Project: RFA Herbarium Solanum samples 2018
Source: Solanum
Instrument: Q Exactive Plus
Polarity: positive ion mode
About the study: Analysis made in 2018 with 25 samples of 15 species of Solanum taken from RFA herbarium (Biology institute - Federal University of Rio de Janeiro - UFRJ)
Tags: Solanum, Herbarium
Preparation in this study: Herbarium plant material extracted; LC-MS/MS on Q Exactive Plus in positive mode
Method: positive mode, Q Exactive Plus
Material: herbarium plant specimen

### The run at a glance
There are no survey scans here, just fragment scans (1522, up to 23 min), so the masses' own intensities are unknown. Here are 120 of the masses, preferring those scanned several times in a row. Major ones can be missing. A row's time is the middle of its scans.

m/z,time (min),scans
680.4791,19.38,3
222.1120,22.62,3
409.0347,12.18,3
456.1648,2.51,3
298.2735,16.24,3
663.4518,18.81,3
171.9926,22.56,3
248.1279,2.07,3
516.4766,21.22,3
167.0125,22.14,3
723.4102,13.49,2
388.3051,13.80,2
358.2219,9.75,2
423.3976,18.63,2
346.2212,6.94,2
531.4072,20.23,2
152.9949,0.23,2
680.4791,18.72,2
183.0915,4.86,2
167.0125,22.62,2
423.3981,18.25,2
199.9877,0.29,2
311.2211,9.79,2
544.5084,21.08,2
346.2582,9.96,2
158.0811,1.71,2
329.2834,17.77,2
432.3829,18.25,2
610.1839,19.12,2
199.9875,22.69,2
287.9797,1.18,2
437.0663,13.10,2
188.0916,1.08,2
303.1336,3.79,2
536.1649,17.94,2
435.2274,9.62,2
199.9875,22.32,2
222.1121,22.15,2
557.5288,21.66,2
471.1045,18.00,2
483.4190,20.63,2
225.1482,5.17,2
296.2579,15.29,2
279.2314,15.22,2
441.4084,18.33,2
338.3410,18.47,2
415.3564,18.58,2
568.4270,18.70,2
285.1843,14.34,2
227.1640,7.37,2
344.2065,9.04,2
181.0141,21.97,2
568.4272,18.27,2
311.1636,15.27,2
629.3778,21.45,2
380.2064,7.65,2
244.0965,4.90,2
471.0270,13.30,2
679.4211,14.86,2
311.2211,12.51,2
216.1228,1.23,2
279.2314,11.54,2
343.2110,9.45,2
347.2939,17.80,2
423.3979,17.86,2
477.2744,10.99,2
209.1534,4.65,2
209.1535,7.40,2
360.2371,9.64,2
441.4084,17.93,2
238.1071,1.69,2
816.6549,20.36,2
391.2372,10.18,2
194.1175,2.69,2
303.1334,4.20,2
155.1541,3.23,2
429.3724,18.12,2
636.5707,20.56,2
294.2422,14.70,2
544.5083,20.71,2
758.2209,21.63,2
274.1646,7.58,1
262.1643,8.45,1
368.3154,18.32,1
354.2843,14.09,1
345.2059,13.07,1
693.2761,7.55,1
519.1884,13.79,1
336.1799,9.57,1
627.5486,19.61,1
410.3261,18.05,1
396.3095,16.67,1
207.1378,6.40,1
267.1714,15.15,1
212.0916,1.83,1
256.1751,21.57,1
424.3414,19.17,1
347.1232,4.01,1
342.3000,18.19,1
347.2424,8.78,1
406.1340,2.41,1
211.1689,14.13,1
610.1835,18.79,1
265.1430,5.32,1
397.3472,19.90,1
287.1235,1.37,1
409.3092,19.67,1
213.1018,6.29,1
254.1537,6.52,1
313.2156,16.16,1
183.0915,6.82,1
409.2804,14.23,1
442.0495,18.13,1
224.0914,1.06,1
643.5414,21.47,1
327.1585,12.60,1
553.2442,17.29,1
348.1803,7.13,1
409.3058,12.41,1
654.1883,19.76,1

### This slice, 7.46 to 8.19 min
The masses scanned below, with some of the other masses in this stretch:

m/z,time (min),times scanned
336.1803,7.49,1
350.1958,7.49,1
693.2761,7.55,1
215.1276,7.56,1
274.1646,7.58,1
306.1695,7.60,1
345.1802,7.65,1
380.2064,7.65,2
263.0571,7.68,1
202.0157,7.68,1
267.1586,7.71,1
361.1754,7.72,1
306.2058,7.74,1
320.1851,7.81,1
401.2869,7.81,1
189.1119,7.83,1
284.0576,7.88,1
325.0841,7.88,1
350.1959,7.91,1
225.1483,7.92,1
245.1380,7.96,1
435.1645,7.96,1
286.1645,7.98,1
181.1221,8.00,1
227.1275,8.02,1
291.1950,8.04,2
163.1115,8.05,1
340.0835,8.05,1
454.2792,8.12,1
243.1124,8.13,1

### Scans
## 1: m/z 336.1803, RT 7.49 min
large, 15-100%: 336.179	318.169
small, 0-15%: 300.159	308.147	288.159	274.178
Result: Ion C18H26NO5+, likely [M+H]+ of C18H25NO5; structure open. Estimated probability 0.90.
Peaks: 336.179 C18H26NO5+ precursor; 318.169 C18H24NO4+ (loss of H2O); 300.159 C18H22NO3+ (loss of 2 H2O)

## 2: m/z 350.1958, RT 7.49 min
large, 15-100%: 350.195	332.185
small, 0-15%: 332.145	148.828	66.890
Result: Composition C19H28NO5+; not identified further. Estimated probability 0.91.
Peaks: 350.195 C19H28NO5+ precursor; 332.185 C19H26NO4+ (loss of H2O)

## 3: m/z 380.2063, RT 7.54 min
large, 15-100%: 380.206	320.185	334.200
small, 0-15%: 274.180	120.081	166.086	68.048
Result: Ion C20H30NO6+, likely [M+H]+ of C20H29NO6; structure open. Estimated probability 0.99. Likely class: Carboxylic acids and derivatives.
Peaks: 380.206 C20H30NO6+ precursor; 334.200 C19H28NO4+ (loss of CH2O2); 320.185 C18H26NO4+ (loss of C2H4O2); 274.180 C17H24NO2+ (loss of C3H6O4); 166.086 C9H12NO2+; 120.081 C8H10N+

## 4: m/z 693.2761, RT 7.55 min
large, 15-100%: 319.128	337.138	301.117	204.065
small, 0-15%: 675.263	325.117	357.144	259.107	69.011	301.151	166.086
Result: Ion C35H41N4O11+, likely [M+H]+ of C35H40N4O11; structure open. Estimated probability 0.74. Likely class: Tetrapyrroles and derivatives.
Peaks: 357.144 C19H21N2O5+; 337.138 C16H21N2O6+; 325.117 C18H17N2O4+; 319.128 C16H19N2O5+; 301.117 C16H17N2O4+; 259.107 C14H15N2O3+; 204.065 C11H10NO3+
Structure candidates for C35H40N4O11 [M+H]+, most likely first: COC(=O)C1C(=O)c2c([nH]c(Cc3[nH]c(C=O)c(C)c3CCO)c2C)C1c1[nH]c(C=C2NC(=O)C(C(O)CO)=C2CO)c(C)c1CCC(=O)O (in silico) (0.11); something else (0.89)

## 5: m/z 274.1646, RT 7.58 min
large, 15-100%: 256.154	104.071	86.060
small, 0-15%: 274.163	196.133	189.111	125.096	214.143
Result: Ion C13H24NO5+, likely [M+H]+ of C13H23NO5; structure open. Estimated probability 0.98.
Peaks: 274.163 C13H24NO5+ precursor; 256.154 C13H22NO4+ (loss of H2O); 214.143 C11H20NO3+ (loss of C2H4O2); 196.133 C11H18NO2+ (loss of C2H6O3); 189.111 C9H17O4+ (loss of C4H7NO); 125.096 C8H13O+ (loss of C5H11NO4); 104.071 C4H10NO2+ (loss of C9H14O3); 86.060 C4H8NO+ (loss of C9H16O4)
Structure candidates for C13H23NO5 [M+H]+, most likely first: 9-(3-carboxypropylamino)-9-oxononanoic acid, O=C(O)CCCCCCCC(=O)NCCCC(=O)O (in silico) (0.15); CN(CCC(=O)O)C(=O)CCCCCCCC(=O)O (in silico) (0.07); something else (0.78)

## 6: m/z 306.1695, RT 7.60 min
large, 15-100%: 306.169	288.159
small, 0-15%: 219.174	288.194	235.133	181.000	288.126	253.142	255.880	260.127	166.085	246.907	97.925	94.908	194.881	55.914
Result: Composition C17H24NO4+; not identified further. Estimated probability 0.91.
Peaks: 306.169 C17H24NO4+ precursor; 288.159 C17H22NO3+ (loss of H2O); 235.133 C14H19O3+ (loss of C3H5NO); 219.174 C15H23O+ (loss of C2HNO3)

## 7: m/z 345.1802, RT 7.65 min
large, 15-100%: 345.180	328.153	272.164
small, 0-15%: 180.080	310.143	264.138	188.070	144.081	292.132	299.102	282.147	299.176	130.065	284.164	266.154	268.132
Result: Ion C19H25N2O4+, likely [M+H]+ of C19H24N2O4; structure open. Estimated probability 0.96.
Peaks: 345.180 C19H25N2O4+ precursor; 328.153 C19H22NO4+ (loss of NH3); 310.143 C19H20NO3+ (loss of H2O + NH3); 292.132 C19H18NO2+ (loss of 2 H2O + NH3); 272.164 C17H22NO2+ (loss of C2H3NO2); 264.138 C18H18NO+; 188.070 C11H10NO2+ (loss of C8H15NO2); 180.080 C13H10N+ (loss of C6H15NO4); 144.081 C10H10N+
Structure candidates for C19H24N2O4 [M+H]+, most likely first: O=C(O)CCCCCCC1NC(C(=O)O)Cc2c1[nH]c1ccccc21 (in silico) (0.14); something else (0.86)

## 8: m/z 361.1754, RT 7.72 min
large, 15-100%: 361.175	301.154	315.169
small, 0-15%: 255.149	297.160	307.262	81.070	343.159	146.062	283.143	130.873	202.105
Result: Ion C19H25N2O5+, likely [M+H]+ of C19H24N2O5; structure open. Estimated probability 0.82.
Peaks: 361.175 C19H25N2O5+ precursor; 315.169 C18H23N2O3+ (loss of CH2O2); 301.154 C17H21N2O3+ (loss of C2H4O2); 255.149 C16H19N2O+ (loss of C3H6O4)

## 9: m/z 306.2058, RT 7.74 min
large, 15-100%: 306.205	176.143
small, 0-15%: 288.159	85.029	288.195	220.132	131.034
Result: Ion C18H28NO3+, likely [M+H]+ of C18H27NO3; structure open. Estimated probability 0.92.
Peaks: 306.205 C18H28NO3+ precursor; 288.195 C18H26NO2+ (loss of H2O); 220.132 C13H18NO2+ (loss of C5H10O); 176.143 C12H18N+ (loss of C6H10O3); 85.029 C4H5O2+
Structure candidates for C18H27NO3 [M+H]+, most likely first: CC(C)(C)c1ccc(C(O)CNC(=O)CC2CCCO2)cc1 (0.11); Lycophlegmarine, COC1=C(C)CC2CC(O)C3=CCCN(C)CCCC32C1=O (0.05); something else (0.84)

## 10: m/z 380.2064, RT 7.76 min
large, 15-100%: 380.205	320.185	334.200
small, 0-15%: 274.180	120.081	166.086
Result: Ion C20H30NO6+, likely [M+H]+ of C20H29NO6; structure open. Estimated probability 0.99. Likely class: Carboxylic acids and derivatives.
Peaks: 380.205 C20H30NO6+ precursor; 334.200 C19H28NO4+ (loss of CH2O2); 320.185 C18H26NO4+ (loss of C2H4O2); 274.180 C17H24NO2+ (loss of C3H6O4); 120.081 C8H10N+

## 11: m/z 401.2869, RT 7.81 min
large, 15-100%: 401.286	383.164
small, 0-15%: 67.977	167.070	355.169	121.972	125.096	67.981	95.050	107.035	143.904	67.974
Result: Low-mass fragments fit 167.070 C9H11O3+, 125.096 C8H13O+, 107.035 C4H3N4+.

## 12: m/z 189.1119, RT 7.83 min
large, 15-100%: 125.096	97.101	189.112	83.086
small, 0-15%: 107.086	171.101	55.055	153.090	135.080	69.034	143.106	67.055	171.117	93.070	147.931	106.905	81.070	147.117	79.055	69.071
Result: C9H16O4, seen as [M+H]+. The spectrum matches Azelaic acid, O=C(O)CCCCCCCC(=O)O (MSI level 2). Belongs to Fatty Acyls.
Peaks: 189.112 C9H17O4+ precursor; 171.101 C9H15O3+ (loss of H2O); 153.090 C9H13O2+ (loss of 2 H2O); 143.106 C8H15O2+ (loss of CH2O2); 135.080 C9H11O+ (loss of 3 H2O); 125.096 C8H13O+ (loss of CH2O2 + H2O); 107.086 C8H11+; 97.101 C7H13+ (loss of C2H4O4); 93.070 C7H9+; 83.086 C6H11+ (loss of C3H6O4); 81.070 C6H9+ (loss of C3H8O4); 79.055 C6H7+; 69.071 C5H9+ (loss of C4H8O4); 69.034 C4H5O+ (loss of C5H12O3); 67.055 C5H7+ (loss of C4H10O4); 55.055 C4H7+ (loss of C5H10O4)

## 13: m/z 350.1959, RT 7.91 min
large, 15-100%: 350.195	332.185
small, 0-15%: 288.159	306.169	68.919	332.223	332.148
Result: Best ion formula, uncertain: C19H28NO5+. Estimated probability 0.86.
Peaks: 350.195 C19H28NO5+ precursor; 332.185 C19H26NO4+ (loss of H2O); 306.169 C17H24NO4+ (loss of C2H4O); 288.159 C17H22NO3+ (loss of C2H6O2)
Structure candidates for C19H27NO5 [M+H]+, most likely first: OC(CN1CCCC(C2OCCO2)C1)c1ccc2c(c1)OCCCO2 (0.11); CCc1ccc(O)c(O)c1C12CCN(C)C(C)C1(O)C(O)CC(=O)C2 (0.04); something else (0.85)

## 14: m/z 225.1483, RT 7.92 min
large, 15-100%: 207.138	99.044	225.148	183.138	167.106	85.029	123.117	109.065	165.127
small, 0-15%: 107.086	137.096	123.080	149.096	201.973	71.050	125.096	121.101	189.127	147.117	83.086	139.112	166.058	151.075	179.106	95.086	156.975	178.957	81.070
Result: Composition C13H21O3+; not identified further. Estimated probability 1.00.
Peaks: 225.148 C13H21O3+ precursor; 207.138 C13H19O2+ (loss of H2O); 189.127 C13H17O+ (loss of 2 H2O); 183.138 C11H19O2+ (loss of C2H2O); 167.106 C10H15O2+ (loss of C3H6O); 165.127 C11H17O+ (loss of C2H4O2); 149.096 C10H13O+ (loss of C3H8O2); 147.117 C11H15+ (loss of C2H6O3); 139.112 C9H15O+ (loss of C4H6O2); 137.096 C9H13O+ (loss of C4H8O2); 125.096 C8H13O+ (loss of C5H8O2); 123.117 C9H15+ (loss of C4H6O3); 123.080 C8H11O+ (loss of C5H10O2); 121.101 C9H13+ (loss of C4H8O3); 109.065 C7H9O+ (loss of C6H12O2); 107.086 C8H11+ (loss of C5H10O3); 99.044 C5H7O2+ (loss of C8H14O); 85.029 C4H5O2+ (loss of C9H16O); 83.086 C6H11+ (loss of C7H10O3); 71.050 C4H7O+ (loss of C9H14O2)

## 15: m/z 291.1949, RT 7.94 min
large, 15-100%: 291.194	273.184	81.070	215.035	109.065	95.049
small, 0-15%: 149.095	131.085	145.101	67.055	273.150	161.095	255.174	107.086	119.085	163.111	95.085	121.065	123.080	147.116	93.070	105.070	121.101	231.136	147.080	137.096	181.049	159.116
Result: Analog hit: FA 18:2;O3 | [M+H-2H2O]+ | delta -2.0157 | -H2. That gives C18H27O3+. The formula is firmer than the structure.
Peaks: 291.194 C18H27O3+ precursor; 273.184 C18H25O2+ (loss of H2O); 255.174 C18H23O+ (loss of 2 H2O); 163.111 C11H15O+ (loss of C7H12O2); 161.095 C11H13O+ (loss of C7H14O2); 159.116 C12H15+ (loss of C6H12O3); 149.095 C10H13O+ (loss of C8H14O2); 147.116 C11H15+ (loss of C7H12O3); 147.080 C10H11O+ (loss of C8H16O2); 145.101 C11H13+ (loss of C7H14O3); 137.096 C9H13O+ (loss of C9H14O2); 131.085 C10H11+ (loss of C8H16O3); 123.080 C8H11O+ (loss of C10H16O2); 121.101 C9H13+ (loss of C9H14O3); 121.065 C8H9O+ (loss of C10H18O2); 119.085 C9H11+ (loss of C9H16O3); 109.065 C7H9O+ (loss of C11H18O2); 107.086 C8H11+ (loss of C10H16O3); 105.070 C8H9+ (loss of C10H18O3); 95.085 C7H11+ (loss of C11H16O3); 95.049 C6H7O+ (loss of C12H20O2); 93.070 C7H9+ (loss of C11H18O3); 81.070 C6H9+; 67.055 C5H7+

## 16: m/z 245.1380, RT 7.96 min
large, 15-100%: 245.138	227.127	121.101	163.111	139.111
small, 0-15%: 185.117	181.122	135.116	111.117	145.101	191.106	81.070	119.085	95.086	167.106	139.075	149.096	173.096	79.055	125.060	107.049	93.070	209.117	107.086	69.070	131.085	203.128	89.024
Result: Ion C12H21O5+, likely [M+H]+ of C12H20O5; structure open. Estimated probability 0.93.
Peaks: 245.138 C12H21O5+ precursor; 227.127 C12H19O4+ (loss of H2O); 209.117 C12H17O3+ (loss of 2 H2O); 203.128 C10H19O4+ (loss of C2H2O); 191.106 C12H15O2+ (loss of 3 H2O); 185.117 C10H17O3+ (loss of C2H4O2); 181.122 C11H17O2+ (loss of CH2O2 + H2O); 173.096 C12H13O+; 167.106 C10H15O2+ (loss of C2H6O3); 163.111 C11H15O+; 149.096 C10H13O+; 145.101 C11H13+; 139.111 C9H15O+ (loss of C3H6O4); 139.075 C8H11O2+ (loss of C4H10O3); 135.116 C10H15+ (loss of C2H6O5); 131.085 C10H11+; 125.060 C7H9O2+ (loss of C5H12O3); 121.101 C9H13+ (loss of C3H8O5); 119.085 C9H11+; 111.117 C8H15+ (loss of C4H6O5); 107.086 C8H11+ (loss of C4H10O5); 107.049 C7H7O+; 95.086 C7H11+ (loss of C5H10O5); 93.070 C7H9+ (loss of C5H12O5); 89.024 C3H5O3+ (loss of C9H16O2); 81.070 C6H9+ (loss of C6H12O5); 79.055 C6H7+ (loss of C6H14O5); 69.070 C5H9+ (loss of C7H12O5)
Structure candidates for C12H20O5 [M+H]+, most likely first: Pandangolide 1a, CC1CCCCCC(O)C(=O)C(O)CC(=O)O1 (0.09); 6-[5-(carboxymethyl)oxolan-2-yl]hexanoic acid, O=C(O)CCCCCC1CCC(CC(=O)O)O1 (0.05); O=C(O)CCCCCCCC1OC(=O)CC1O (0.03); something else (0.83)

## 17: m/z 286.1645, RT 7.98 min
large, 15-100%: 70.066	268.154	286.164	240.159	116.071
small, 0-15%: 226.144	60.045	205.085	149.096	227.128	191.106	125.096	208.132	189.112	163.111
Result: Ion C14H24NO5+, likely [M+H]+ of C14H23NO5; structure open. Estimated probability 0.98. Likely class: Carboxylic acids and derivatives.
Peaks: 286.164 C14H24NO5+ precursor; 268.154 C14H22NO4+ (loss of H2O); 240.159 C13H22NO3+ (loss of CH2O2); 226.144 C12H20NO3+ (loss of C2H4O2); 205.085 C12H13O3+; 116.071 C5H10NO2+ (loss of C9H14O3); 70.066 C4H8N+; 60.045 C2H6NO+
Structure candidates for C14H23NO5 [M+H]+, most likely first: 1-(8-carboxyoctanoyl)pyrrolidine-2-carboxylic acid, O=C(O)CCCCCCCC(=O)N1CCCC1C(=O)O (in silico) (0.17); something else (0.83)

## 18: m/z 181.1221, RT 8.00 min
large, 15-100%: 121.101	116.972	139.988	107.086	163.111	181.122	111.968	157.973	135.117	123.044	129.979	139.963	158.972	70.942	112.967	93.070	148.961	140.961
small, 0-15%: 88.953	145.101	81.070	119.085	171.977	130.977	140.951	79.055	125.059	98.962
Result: Composition C11H17O2+; not identified further.

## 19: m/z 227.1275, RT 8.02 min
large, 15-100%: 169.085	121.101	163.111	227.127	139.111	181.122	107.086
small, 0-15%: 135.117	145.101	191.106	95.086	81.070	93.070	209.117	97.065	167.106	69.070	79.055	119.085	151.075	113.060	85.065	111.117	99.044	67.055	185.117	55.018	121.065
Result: Elutes with scan 16, and together they fit one molecule, C12H20O5, as [M+H]+ there and [M+H-H2O]+ here. The ion is then C12H19O4+.
Peaks: 227.127 C12H19O4+ precursor; 209.117 C12H17O3+ (loss of H2O); 191.106 C12H15O2+ (loss of 2 H2O); 181.122 C11H17O2+ (loss of CH2O2); 169.085 C9H13O3+ (loss of C3H6O); 167.106 C10H15O2+ (loss of C2H4O2); 163.111 C11H15O+ (loss of CH2O2 + H2O); 151.075 C9H11O2+ (loss of C3H8O2); 145.101 C11H13+; 139.111 C9H15O+ (loss of C3H4O3); 135.117 C10H15+ (loss of C2H4O4); 121.101 C9H13+ (loss of C3H6O4); 119.085 C9H11+ (loss of C3H8O4); 113.060 C6H9O2+ (loss of C6H10O2); 111.117 C8H15+ (loss of C4H4O4); 107.086 C8H11+ (loss of C4H8O4); 99.044 C5H7O2+ (loss of C7H12O2); 97.065 C6H9O+ (loss of C6H10O3); 95.086 C7H11+ (loss of C5H8O4); 93.070 C7H9+ (loss of C5H10O4); 85.065 C5H9O+ (loss of C7H10O3); 81.070 C6H9+ (loss of C6H10O4); 79.055 C6H7+ (loss of C6H12O4); 69.070 C5H9+ (loss of C7H10O4); 67.055 C5H7+ (loss of C7H12O4)

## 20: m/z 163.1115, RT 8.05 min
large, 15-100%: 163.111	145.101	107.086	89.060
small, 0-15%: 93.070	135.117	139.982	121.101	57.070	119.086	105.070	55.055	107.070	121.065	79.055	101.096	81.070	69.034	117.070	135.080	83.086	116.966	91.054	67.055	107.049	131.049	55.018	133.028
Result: Composition C11H15O+; not identified further. Estimated probability 1.00.
Peaks: 163.111 C11H15O+ precursor; 145.101 C11H13+ (loss of H2O); 135.117 C10H15+ (loss of CO); 135.080 C9H11O+ (loss of C2H4); 121.101 C9H13+ (loss of C2H2O); 121.065 C8H9O+ (loss of C3H6); 119.086 C9H11+ (loss of C2H4O); 117.070 C9H9+ (loss of C2H6O); 107.086 C8H11+ (loss of C3H4O); 107.049 C7H7O+ (loss of C4H8); 105.070 C8H9+ (loss of C3H6O); 93.070 C7H9+ (loss of C4H6O); 91.054 C7H7+ (loss of C4H8O); 83.086 C6H11+ (loss of C5H4O); 81.070 C6H9+ (loss of C5H6O); 79.055 C6H7+ (loss of C5H8O); 69.034 C4H5O+ (loss of C7H10); 67.055 C5H7+ (loss of C6H8O); 57.070 C4H9+ (loss of C7H6O); 55.055 C4H7+ (loss of C7H8O); 55.018 C3H3O+ (loss of C8H12)

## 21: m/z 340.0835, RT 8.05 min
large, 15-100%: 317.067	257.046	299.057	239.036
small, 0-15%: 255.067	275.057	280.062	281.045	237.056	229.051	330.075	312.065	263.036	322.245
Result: Likely iron adduct ion: FeC14H22NO5+. Estimated probability 0.70.

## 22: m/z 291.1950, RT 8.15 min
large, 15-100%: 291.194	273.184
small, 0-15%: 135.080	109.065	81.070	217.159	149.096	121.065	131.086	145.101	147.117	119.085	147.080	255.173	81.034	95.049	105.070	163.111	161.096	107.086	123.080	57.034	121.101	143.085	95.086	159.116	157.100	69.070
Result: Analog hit: FA 18:2;O3 | [M+H-2H2O]+ | delta -2.0157 | -H2. Ion formula C18H27O3+. The scaffold is a hypothesis.
Peaks: 291.194 C18H27O3+ precursor; 273.184 C18H25O2+ (loss of H2O); 255.173 C18H23O+ (loss of 2 H2O); 163.111 C11H15O+ (loss of C7H12O2); 161.096 C11H13O+ (loss of C7H14O2); 159.116 C12H15+ (loss of C6H12O3); 157.100 C12H13+ (loss of C6H14O3); 149.096 C10H13O+ (loss of C8H14O2); 147.117 C11H15+ (loss of C7H12O3); 147.080 C10H11O+ (loss of C8H16O2); 145.101 C11H13+ (loss of C7H14O3); 143.085 C11H11+ (loss of C7H16O3); 135.080 C9H11O+ (loss of C9H16O2); 131.086 C10H11+ (loss of C8H16O3); 123.080 C8H11O+ (loss of C10H16O2); 121.101 C9H13+ (loss of C9H14O3); 121.065 C8H9O+ (loss of C10H18O2); 119.085 C9H11+ (loss of C9H16O3); 109.065 C7H9O+ (loss of C11H18O2); 107.086 C8H11+ (loss of C10H16O3); 105.070 C8H9+ (loss of C10H18O3); 95.086 C7H11+ (loss of C11H16O3); 95.049 C6H7O+ (loss of C12H20O2); 81.070 C6H9+; 69.070 C5H9+

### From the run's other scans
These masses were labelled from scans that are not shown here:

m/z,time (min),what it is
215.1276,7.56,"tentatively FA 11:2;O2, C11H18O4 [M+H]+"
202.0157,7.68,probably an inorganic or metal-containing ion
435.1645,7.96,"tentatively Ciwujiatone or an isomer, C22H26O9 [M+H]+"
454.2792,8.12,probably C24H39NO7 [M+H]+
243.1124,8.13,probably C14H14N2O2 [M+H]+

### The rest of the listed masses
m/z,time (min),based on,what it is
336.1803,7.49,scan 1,probably C18H25NO5 [M+H]+
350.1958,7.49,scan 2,C19H28NO5+
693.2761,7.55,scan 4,probably C35H40N4O11 [M+H]+
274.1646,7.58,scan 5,probably C13H23NO5 [M+H]+
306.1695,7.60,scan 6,C17H24NO4+
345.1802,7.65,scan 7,probably C19H24N2O4 [M+H]+
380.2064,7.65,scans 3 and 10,probably C20H29NO6 [M+H]+
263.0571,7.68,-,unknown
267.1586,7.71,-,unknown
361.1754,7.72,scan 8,probably C19H24N2O5 [M+H]+
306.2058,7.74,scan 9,probably C18H27NO3 [M+H]+
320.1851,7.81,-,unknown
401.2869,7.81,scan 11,unknown
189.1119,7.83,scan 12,"putatively Azelaic acid, C9H16O4 [M+H]+"
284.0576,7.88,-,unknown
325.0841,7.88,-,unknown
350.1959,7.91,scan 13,tentatively C19H28NO5+
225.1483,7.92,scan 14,C13H21O3+
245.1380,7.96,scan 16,probably C12H20O5 [M+H]+
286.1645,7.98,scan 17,probably C14H23NO5 [M+H]+
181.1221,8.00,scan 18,probably C11H17O2+
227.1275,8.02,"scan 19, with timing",probably [M+H-H2O]+ of the molecule that gives 245.1380 (C12H20O5)
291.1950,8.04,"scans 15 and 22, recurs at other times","C18H27O3+ (perhaps background, or a peak's tail)"
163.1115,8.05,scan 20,C11H15O+
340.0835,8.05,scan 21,probably an iron adduct ion

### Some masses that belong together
- At 7.96 min, 2 masses probably come from one molecule, C12H20O5: 245.1380 [M+H]+ and 227.1275 [M+H-H2O]+.